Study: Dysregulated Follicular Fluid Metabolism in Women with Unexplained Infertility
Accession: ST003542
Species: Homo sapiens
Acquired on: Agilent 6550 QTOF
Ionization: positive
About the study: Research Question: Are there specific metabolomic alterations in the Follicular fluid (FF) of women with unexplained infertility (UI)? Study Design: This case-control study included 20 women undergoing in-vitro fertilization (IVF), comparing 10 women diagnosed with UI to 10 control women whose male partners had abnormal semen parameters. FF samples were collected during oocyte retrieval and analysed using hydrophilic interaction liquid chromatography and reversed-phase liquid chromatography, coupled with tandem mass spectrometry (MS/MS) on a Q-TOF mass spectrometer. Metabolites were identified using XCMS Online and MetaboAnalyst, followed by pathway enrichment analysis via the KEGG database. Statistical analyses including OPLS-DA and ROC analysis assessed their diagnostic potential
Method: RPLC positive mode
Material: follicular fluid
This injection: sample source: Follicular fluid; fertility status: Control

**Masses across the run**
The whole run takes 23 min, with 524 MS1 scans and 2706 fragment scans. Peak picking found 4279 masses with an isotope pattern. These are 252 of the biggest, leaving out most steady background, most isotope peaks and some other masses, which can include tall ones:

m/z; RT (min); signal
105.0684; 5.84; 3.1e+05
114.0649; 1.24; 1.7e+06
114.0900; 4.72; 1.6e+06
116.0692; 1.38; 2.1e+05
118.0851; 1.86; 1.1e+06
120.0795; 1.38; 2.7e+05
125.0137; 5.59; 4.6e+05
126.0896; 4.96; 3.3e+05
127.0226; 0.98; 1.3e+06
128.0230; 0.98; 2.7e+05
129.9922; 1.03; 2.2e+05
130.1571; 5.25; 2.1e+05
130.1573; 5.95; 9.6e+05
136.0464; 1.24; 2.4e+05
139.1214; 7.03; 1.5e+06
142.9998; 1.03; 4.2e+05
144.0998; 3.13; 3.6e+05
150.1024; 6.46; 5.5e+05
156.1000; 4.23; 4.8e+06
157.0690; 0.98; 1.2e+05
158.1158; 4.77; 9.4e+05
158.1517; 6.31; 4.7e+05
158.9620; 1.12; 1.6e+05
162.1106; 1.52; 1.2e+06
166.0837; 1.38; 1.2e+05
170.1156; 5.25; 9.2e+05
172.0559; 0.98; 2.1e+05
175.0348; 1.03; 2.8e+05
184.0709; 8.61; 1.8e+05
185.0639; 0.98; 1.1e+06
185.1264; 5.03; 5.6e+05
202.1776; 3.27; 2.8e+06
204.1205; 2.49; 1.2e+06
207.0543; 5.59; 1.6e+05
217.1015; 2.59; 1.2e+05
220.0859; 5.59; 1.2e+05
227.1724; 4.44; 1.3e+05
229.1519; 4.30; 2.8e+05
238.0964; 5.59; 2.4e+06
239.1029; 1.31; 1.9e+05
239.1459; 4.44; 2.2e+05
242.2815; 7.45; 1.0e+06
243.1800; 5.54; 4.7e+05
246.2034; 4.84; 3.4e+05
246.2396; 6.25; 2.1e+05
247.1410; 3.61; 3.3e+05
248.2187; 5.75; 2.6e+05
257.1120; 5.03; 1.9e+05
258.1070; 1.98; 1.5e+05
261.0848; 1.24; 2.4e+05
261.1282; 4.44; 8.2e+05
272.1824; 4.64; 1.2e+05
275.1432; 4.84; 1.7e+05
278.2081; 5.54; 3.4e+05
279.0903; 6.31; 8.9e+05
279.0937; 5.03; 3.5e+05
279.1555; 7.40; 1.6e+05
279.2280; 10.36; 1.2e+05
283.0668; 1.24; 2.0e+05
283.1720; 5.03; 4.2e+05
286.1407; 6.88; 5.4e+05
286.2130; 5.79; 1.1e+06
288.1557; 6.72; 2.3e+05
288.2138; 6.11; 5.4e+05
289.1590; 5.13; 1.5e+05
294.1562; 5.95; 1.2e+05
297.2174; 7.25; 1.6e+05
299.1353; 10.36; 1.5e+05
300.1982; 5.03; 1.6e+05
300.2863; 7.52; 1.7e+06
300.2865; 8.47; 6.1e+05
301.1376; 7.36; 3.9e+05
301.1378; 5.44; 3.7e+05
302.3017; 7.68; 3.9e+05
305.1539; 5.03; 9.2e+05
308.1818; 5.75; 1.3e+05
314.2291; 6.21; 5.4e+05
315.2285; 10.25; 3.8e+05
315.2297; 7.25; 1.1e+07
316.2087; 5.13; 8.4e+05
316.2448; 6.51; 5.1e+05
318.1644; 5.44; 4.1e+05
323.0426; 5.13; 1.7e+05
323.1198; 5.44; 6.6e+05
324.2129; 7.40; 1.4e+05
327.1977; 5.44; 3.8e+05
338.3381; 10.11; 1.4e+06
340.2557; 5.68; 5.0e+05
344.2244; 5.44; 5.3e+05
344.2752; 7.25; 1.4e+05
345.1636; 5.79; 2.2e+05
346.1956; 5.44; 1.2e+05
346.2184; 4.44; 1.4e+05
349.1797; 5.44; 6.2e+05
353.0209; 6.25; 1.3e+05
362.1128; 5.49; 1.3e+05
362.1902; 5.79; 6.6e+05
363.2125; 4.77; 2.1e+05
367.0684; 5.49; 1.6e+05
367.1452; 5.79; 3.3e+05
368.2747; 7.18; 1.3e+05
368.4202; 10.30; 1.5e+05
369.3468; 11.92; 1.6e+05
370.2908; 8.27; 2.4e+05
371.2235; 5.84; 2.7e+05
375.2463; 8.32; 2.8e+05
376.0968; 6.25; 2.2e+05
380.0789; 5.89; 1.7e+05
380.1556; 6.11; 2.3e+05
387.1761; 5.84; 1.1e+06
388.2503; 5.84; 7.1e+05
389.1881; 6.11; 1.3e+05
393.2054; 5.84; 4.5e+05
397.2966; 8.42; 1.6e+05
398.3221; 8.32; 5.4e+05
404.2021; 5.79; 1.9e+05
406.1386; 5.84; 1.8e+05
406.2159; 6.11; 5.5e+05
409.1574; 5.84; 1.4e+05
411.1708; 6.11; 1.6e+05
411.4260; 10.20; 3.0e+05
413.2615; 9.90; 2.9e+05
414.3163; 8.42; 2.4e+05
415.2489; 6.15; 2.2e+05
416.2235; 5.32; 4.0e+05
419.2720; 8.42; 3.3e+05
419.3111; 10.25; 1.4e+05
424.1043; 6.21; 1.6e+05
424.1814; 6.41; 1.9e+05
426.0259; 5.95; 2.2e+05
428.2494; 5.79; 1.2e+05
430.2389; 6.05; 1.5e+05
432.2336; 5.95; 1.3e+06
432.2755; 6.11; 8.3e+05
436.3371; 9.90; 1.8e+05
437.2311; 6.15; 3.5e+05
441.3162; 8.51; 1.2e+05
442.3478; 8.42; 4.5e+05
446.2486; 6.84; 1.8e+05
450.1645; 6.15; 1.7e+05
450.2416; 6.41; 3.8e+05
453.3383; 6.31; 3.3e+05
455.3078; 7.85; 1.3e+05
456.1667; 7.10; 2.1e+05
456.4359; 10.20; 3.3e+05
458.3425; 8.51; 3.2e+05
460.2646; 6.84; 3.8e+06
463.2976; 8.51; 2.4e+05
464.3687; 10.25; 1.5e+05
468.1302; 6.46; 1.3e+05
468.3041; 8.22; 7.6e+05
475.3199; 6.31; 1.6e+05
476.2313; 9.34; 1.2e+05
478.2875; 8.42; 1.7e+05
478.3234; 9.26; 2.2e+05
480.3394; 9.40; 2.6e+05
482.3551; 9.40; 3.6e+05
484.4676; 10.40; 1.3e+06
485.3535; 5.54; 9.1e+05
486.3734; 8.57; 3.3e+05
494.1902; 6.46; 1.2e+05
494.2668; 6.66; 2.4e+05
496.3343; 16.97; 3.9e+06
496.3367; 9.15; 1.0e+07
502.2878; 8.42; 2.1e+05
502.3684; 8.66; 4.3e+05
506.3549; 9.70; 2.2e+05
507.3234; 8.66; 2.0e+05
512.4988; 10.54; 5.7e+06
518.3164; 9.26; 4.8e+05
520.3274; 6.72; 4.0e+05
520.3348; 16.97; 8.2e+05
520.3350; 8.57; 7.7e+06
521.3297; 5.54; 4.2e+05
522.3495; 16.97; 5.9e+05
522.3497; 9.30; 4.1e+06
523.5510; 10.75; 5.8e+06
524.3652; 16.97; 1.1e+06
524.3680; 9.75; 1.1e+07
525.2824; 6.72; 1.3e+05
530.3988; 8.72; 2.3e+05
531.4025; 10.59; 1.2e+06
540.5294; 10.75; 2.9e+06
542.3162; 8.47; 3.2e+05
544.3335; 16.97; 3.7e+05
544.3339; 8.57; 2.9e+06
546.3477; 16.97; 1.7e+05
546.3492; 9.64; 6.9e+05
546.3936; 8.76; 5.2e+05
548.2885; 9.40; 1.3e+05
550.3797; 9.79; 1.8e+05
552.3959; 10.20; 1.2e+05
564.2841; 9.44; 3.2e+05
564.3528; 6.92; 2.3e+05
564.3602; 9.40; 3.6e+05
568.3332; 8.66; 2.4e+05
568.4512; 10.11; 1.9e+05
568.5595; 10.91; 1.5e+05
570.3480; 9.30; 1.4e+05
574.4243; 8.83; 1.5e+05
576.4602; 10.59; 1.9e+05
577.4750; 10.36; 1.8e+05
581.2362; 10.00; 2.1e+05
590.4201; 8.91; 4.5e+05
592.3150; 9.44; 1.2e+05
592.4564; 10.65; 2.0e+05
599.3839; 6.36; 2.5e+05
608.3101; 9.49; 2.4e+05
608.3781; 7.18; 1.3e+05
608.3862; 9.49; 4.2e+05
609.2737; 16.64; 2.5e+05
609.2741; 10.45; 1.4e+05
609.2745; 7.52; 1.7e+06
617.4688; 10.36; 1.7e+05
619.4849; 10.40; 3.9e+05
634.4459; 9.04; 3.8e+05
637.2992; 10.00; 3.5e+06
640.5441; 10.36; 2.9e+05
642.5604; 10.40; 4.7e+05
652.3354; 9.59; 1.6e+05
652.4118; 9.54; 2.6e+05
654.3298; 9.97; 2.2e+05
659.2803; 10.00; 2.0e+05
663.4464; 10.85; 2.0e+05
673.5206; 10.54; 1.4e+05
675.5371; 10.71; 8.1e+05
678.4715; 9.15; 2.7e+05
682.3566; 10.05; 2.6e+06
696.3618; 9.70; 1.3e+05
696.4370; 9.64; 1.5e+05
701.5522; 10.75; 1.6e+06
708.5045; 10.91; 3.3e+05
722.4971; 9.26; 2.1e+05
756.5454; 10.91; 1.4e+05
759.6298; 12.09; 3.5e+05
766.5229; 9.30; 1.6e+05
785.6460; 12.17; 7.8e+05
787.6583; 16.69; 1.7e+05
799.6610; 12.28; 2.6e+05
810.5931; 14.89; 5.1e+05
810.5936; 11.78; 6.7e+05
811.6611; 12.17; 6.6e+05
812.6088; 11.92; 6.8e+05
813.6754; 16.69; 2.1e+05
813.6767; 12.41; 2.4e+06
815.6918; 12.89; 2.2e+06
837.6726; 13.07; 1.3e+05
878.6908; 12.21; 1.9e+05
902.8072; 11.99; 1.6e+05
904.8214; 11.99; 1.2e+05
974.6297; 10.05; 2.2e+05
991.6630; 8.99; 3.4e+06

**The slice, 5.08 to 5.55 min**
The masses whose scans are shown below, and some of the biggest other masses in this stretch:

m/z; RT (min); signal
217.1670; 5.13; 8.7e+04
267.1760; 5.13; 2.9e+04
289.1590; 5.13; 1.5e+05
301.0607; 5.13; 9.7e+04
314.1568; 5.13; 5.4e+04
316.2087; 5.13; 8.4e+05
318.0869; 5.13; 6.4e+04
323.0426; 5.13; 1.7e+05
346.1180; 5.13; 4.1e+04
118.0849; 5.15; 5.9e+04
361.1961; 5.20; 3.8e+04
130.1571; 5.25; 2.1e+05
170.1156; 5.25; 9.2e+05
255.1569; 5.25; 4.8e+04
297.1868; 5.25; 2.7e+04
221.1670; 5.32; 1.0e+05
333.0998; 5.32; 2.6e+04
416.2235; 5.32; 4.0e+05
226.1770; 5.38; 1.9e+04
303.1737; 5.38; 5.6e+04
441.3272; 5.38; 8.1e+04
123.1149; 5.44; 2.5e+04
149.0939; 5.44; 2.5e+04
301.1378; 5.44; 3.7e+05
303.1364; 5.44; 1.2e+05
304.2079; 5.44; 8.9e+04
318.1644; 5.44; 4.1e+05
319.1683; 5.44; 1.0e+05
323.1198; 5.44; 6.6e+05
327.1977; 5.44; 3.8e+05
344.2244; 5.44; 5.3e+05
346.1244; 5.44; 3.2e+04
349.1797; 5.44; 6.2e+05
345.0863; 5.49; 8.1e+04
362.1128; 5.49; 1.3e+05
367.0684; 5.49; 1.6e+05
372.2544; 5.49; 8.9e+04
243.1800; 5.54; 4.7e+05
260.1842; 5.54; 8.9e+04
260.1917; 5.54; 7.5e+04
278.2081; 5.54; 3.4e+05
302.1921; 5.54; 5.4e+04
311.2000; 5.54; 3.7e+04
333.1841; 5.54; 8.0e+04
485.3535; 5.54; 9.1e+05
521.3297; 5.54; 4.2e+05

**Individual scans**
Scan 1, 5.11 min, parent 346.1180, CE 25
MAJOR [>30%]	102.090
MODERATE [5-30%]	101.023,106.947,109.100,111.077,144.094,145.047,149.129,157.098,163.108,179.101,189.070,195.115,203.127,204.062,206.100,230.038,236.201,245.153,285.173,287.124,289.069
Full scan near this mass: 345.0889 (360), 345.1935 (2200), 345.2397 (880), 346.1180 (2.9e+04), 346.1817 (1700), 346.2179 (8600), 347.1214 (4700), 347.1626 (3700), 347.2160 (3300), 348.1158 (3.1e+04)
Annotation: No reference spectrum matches. Formula: undetermined. By mass alone: 109.100 C8H13+, 101.023 C4H5O3+.

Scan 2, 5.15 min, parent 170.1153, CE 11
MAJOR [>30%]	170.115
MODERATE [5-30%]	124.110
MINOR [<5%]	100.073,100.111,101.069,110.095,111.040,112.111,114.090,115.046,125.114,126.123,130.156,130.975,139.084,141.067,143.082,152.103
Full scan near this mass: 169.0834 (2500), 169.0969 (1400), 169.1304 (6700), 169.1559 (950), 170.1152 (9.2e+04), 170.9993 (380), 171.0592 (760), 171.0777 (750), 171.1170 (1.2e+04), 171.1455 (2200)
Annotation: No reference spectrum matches. Formula: undetermined. Losses from the precursor: CH2O2 to 124.110. By mass alone: 112.111 C7H14N+, 110.095 C7H12N+, 100.111 C6H14N+.

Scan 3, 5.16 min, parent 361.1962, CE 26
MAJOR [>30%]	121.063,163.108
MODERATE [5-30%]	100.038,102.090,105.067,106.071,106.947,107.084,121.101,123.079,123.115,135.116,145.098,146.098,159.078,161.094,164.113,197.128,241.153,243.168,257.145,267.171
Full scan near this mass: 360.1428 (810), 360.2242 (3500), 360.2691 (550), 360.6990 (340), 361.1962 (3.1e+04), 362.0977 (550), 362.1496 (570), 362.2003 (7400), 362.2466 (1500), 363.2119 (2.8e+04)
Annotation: Ion formula C21H29O5+; adduct and structure open. This scan alone may not settle the call. Some main peaks are unassigned, so the spectrum may be mixed.

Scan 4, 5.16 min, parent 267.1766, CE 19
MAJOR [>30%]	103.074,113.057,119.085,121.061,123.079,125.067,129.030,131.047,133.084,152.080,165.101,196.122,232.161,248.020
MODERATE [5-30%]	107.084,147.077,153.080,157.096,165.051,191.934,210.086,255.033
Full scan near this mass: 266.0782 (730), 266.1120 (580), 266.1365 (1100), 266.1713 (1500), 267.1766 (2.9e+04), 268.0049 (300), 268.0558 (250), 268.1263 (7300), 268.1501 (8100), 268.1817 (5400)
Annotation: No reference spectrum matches. Formula: undetermined. By mass alone: 119.085 C9H11+, 107.084 C8H11+.

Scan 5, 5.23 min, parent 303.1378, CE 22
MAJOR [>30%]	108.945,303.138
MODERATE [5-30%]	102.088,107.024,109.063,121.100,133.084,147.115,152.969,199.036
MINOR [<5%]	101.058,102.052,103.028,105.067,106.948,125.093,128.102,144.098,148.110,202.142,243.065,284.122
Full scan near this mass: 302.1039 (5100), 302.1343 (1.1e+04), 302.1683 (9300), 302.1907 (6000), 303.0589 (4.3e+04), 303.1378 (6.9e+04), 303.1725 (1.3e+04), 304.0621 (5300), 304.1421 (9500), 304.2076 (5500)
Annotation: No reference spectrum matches. Formula: undetermined. By mass alone: 147.115 C11H15+, 121.100 C9H13+.

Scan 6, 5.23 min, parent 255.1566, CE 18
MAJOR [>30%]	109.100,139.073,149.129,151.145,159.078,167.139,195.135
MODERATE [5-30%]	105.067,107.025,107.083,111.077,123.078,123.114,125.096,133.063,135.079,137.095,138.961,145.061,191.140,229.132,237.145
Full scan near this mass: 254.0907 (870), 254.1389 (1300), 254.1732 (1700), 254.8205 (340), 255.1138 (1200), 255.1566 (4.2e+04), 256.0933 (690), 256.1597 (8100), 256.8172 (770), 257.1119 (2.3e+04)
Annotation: Ion formula C14H23O4+; adduct and structure open. This scan alone may not settle the call. Some main peaks are unassigned, so the spectrum may be mixed.

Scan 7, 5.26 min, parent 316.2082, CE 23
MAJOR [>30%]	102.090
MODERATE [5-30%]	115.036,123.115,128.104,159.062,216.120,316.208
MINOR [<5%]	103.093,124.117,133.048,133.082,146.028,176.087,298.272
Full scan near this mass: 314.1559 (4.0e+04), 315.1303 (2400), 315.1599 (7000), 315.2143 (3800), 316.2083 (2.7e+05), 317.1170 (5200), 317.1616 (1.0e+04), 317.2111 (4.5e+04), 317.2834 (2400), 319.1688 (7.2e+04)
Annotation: [M+H]+ of C16H29NO5; best candidate, uncertain: COC(=O)CCC(=O)OCCN1C(C)(C)CC(O)CC1(C)C. This scan alone may not settle the call. Estimated probability 0.51.
Ranked candidates for C16H29NO5 [M+H]+:
- COC(=O)CCC(=O)OCCN1C(C)(C)CC(O)CC1(C)C (51%)
- C=C(CC(=O)OC)OOCCN1C(C)(C)CC(O)CC1(C)C (6%)
- COC(=O)CCC(=O)OCCN1C(C)(C)CCC(O)C1(C)C (4%)
- not listed (39%)
Peaks:
- 316.208: C16H30NO5+ precursor
- 216.120: C10H18NO4+ (loss of C6H12O)
- 102.090: C5H12NO+

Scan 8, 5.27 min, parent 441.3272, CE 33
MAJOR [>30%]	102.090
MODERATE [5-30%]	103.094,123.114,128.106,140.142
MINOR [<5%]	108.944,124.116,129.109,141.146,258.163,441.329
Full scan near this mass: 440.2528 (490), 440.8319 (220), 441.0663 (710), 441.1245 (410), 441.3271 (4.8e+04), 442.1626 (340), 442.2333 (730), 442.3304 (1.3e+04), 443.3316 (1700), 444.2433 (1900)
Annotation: Likely formula C24H44N2O5 ([M+H]+, ion C24H45N2O5+). This scan alone may not settle the call. Estimated probability 0.87.
Ranked candidates for C24H44N2O5 [M+H]+:
- CC1(C)CC(OC(=O)CCC(=O)OC2CC(C)(C)N(CCO)C(C)(C)C2)CC(C)(C)N1 (in silico) (10%)
- not listed (90%)
Peaks:
- 441.329: C24H45N2O5+ precursor
- 140.142: C9H18N+
- 128.106: C7H14NO+
- 102.090: C5H12NO+

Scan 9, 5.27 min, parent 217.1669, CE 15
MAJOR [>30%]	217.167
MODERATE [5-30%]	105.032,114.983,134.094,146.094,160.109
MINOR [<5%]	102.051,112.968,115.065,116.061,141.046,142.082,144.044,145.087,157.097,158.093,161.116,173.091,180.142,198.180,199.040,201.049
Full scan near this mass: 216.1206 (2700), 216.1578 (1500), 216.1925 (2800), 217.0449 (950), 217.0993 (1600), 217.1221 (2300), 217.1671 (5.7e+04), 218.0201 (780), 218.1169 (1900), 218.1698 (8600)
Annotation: Ion formula probably C14H21N2+. This spectrum alone may not be enough to confirm it.

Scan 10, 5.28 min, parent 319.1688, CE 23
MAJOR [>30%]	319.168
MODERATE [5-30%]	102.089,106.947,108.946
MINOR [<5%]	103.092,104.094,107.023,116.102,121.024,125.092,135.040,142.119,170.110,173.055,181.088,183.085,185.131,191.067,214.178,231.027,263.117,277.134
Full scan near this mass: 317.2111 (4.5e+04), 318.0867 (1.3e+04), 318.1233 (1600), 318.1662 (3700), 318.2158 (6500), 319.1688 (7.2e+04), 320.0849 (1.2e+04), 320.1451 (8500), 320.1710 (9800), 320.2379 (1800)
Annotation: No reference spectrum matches. Formula: undetermined.

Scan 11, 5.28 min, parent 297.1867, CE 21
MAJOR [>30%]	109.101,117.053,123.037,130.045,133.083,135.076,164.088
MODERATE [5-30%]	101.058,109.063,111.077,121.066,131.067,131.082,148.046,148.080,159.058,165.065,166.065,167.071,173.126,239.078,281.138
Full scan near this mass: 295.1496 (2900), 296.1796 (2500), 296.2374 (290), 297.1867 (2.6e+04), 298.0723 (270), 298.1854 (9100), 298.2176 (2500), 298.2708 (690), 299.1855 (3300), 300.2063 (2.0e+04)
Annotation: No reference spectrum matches. Formula: undetermined. By mass alone: 109.101 C8H13+.

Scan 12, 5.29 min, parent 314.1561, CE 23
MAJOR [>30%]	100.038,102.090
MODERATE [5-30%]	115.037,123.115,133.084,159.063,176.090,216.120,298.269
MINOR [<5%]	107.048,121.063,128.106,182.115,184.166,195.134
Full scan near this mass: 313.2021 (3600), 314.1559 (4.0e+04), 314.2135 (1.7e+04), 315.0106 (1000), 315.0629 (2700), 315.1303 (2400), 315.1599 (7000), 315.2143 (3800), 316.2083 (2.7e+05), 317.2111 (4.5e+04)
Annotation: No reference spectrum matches. Tentative formulas, best first: C15H24NO6+ 0.30. By mass alone: 115.037 C5H7O3+, 100.038 C4H6NO2+.

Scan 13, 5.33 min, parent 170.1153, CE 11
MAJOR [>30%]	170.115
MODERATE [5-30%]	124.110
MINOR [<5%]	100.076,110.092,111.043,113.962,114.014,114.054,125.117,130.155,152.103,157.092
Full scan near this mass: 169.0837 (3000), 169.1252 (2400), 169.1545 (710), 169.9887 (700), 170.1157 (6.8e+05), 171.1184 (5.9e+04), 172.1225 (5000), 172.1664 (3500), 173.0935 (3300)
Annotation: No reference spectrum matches. Formula: undetermined. Losses from the precursor: CH2O2 to 124.110, C3H9N to 111.043. By mass alone: 114.054 C5H8NO2+.

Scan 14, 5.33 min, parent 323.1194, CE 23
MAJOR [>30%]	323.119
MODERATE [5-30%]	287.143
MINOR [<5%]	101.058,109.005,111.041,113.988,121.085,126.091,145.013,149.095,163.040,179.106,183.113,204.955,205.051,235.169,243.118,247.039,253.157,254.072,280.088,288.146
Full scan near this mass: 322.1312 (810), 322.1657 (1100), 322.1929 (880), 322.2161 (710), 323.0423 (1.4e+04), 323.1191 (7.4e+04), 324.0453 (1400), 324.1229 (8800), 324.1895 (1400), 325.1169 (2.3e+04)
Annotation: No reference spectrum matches. Formula: undetermined. Losses from the precursor: HCl to 287.143. By mass alone: 121.085 C5H13O3+.

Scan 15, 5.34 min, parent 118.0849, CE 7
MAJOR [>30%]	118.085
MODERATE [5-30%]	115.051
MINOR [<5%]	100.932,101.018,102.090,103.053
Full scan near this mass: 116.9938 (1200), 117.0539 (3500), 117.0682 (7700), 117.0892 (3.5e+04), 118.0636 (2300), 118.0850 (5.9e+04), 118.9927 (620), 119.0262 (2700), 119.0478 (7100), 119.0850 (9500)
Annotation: Ion formula probably C5H12NO2+. This scan alone may not settle the call.

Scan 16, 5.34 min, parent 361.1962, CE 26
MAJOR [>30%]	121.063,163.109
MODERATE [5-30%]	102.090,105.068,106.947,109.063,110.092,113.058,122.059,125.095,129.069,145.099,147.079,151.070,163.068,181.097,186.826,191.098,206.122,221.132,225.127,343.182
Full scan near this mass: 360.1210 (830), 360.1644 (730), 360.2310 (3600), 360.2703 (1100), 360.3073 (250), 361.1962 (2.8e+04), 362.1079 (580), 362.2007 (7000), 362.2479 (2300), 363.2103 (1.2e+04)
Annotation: Ion formula C21H29O5+; adduct and structure open. This scan alone may not settle the call. Some main peaks are unassigned, so the spectrum may be mixed.

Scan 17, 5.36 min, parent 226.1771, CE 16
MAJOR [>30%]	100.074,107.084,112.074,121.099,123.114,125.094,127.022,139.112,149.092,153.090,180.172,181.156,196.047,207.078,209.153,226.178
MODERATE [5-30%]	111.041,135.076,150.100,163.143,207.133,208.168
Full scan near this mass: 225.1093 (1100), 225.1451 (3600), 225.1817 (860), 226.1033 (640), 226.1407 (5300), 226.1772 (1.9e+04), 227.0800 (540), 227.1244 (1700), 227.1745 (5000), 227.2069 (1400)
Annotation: Ion formula probably C13H24NO2+. This spectrum alone may not be enough to confirm it.

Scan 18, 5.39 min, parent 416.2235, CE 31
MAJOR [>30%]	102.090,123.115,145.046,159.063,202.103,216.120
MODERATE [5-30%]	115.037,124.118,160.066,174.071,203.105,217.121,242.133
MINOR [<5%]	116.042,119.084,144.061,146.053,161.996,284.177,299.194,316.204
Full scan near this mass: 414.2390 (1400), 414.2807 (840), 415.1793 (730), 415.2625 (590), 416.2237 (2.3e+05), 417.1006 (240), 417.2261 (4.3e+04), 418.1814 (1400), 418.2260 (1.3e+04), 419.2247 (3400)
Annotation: Likely formula C20H33NO8 ([M+H]+, ion C20H34NO8+). Estimated probability 0.96.
Ranked candidates for C20H33NO8 [M+H]+:
- COC(=O)CCC(=O)OCCN1C(C)(C)CC(OC(=O)CCC(=O)O)CC1(C)C (in silico) (17%)
- not listed (83%)
Peaks:
- 216.120: C10H18NO4+
- 159.063: C7H11O4+
- 123.115: C9H15+
- 115.037: C5H7O3+
- 102.090: C5H12NO+

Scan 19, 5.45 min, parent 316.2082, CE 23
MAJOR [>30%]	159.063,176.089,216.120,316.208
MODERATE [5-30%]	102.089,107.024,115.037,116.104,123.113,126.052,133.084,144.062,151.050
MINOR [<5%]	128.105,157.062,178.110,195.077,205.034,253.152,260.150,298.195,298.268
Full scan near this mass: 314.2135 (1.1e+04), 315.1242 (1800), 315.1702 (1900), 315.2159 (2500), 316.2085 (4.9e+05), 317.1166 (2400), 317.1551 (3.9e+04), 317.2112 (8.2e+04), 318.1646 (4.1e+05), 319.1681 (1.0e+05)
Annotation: Ion formula probably C16H30NO5+. This scan alone may not settle the call.

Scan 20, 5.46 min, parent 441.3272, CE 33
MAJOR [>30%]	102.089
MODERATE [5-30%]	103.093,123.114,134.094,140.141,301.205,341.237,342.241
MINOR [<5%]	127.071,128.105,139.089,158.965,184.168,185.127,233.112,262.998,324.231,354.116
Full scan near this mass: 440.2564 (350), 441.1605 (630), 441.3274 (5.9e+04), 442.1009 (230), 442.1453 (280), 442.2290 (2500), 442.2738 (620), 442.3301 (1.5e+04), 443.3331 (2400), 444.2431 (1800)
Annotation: Ion formula C24H45N2O5+; adduct and structure open. This scan alone may not settle the call.

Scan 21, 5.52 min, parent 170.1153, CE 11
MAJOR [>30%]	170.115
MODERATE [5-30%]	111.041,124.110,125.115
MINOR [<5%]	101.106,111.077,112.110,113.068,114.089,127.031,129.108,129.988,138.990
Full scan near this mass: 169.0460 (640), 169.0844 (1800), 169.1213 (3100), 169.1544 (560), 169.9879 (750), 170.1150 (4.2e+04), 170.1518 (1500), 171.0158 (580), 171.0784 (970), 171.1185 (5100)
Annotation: Ion formula probably C9H16NO2+. This ion alone may not settle the call.

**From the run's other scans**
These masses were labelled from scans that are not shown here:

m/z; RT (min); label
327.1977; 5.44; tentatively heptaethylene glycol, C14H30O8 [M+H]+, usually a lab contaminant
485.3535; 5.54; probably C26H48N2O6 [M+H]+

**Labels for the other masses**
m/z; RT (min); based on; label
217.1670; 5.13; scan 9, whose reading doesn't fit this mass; not assigned
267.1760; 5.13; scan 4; not assigned
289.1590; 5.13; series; probably an ethoxylated polymer, in a series with steps of C2H4O
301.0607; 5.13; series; probably an ethoxylated polymer, in a series with steps of C2H4O
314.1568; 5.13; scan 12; not assigned
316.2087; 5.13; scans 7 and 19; tentatively COC(=O)CCC(=O)OCCN1C(C)(C)CC(O)CC1(C)C, C16H29NO5 [M+H]+, usually a lab contaminant
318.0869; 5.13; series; probably an ethoxylated polymer, in a series with steps of C2H4O
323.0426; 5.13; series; probably an ethoxylated polymer, in a series with steps of C2H4O
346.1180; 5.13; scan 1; not assigned
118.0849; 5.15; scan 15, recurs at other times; tentatively C5H12NO2+ (perhaps background, or a peak's tail)
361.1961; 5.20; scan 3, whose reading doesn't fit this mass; not assigned
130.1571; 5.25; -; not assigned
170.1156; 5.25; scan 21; tentatively C9H16NO2+
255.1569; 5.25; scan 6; probably C14H23O4+ (the spectrum may be mixed)
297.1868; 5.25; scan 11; not assigned
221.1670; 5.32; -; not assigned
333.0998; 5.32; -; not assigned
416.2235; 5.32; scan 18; probably C20H33NO8 [M+H]+
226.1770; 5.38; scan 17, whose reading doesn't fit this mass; not assigned
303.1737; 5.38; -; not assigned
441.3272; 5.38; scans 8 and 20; probably C24H44N2O5 [M+H]+
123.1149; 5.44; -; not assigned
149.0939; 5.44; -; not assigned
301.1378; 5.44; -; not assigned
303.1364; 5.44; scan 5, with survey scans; probably an isotope peak of 301.1378
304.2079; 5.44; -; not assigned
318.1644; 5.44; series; probably an ethoxylated polymer, in a series with steps of C2H4O
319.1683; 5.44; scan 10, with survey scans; probably an isotope peak of 318.1644
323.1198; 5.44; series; probably an ethoxylated polymer, in a series with steps of C2H4O
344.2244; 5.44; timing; probably [M+NH4]+ of the molecule that gives 327.1977 (tentatively heptaethylene glycol), usually a lab contaminant
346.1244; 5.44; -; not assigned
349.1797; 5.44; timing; probably [M+Na]+ of the molecule that gives 327.1977 (tentatively heptaethylene glycol), usually a lab contaminant
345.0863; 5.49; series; probably an ethoxylated polymer, in a series with steps of C2H4O
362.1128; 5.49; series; probably an ethoxylated polymer, in a series with steps of C2H4O
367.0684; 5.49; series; probably an ethoxylated polymer, in a series with steps of C2H4O
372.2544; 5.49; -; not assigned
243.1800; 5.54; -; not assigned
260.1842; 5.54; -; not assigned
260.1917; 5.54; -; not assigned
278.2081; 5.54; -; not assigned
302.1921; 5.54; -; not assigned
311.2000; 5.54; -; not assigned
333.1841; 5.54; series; probably an ethoxylated polymer, in a series with steps of C2H4O
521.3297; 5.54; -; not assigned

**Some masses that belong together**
- At 5.44 min, 3 masses probably come from one molecule, tentatively heptaethylene glycol (C14H30O8), usually a lab contaminant: 327.1977 [M+H]+, 349.1797 [M+Na]+ and 344.2244 [M+NH4]+.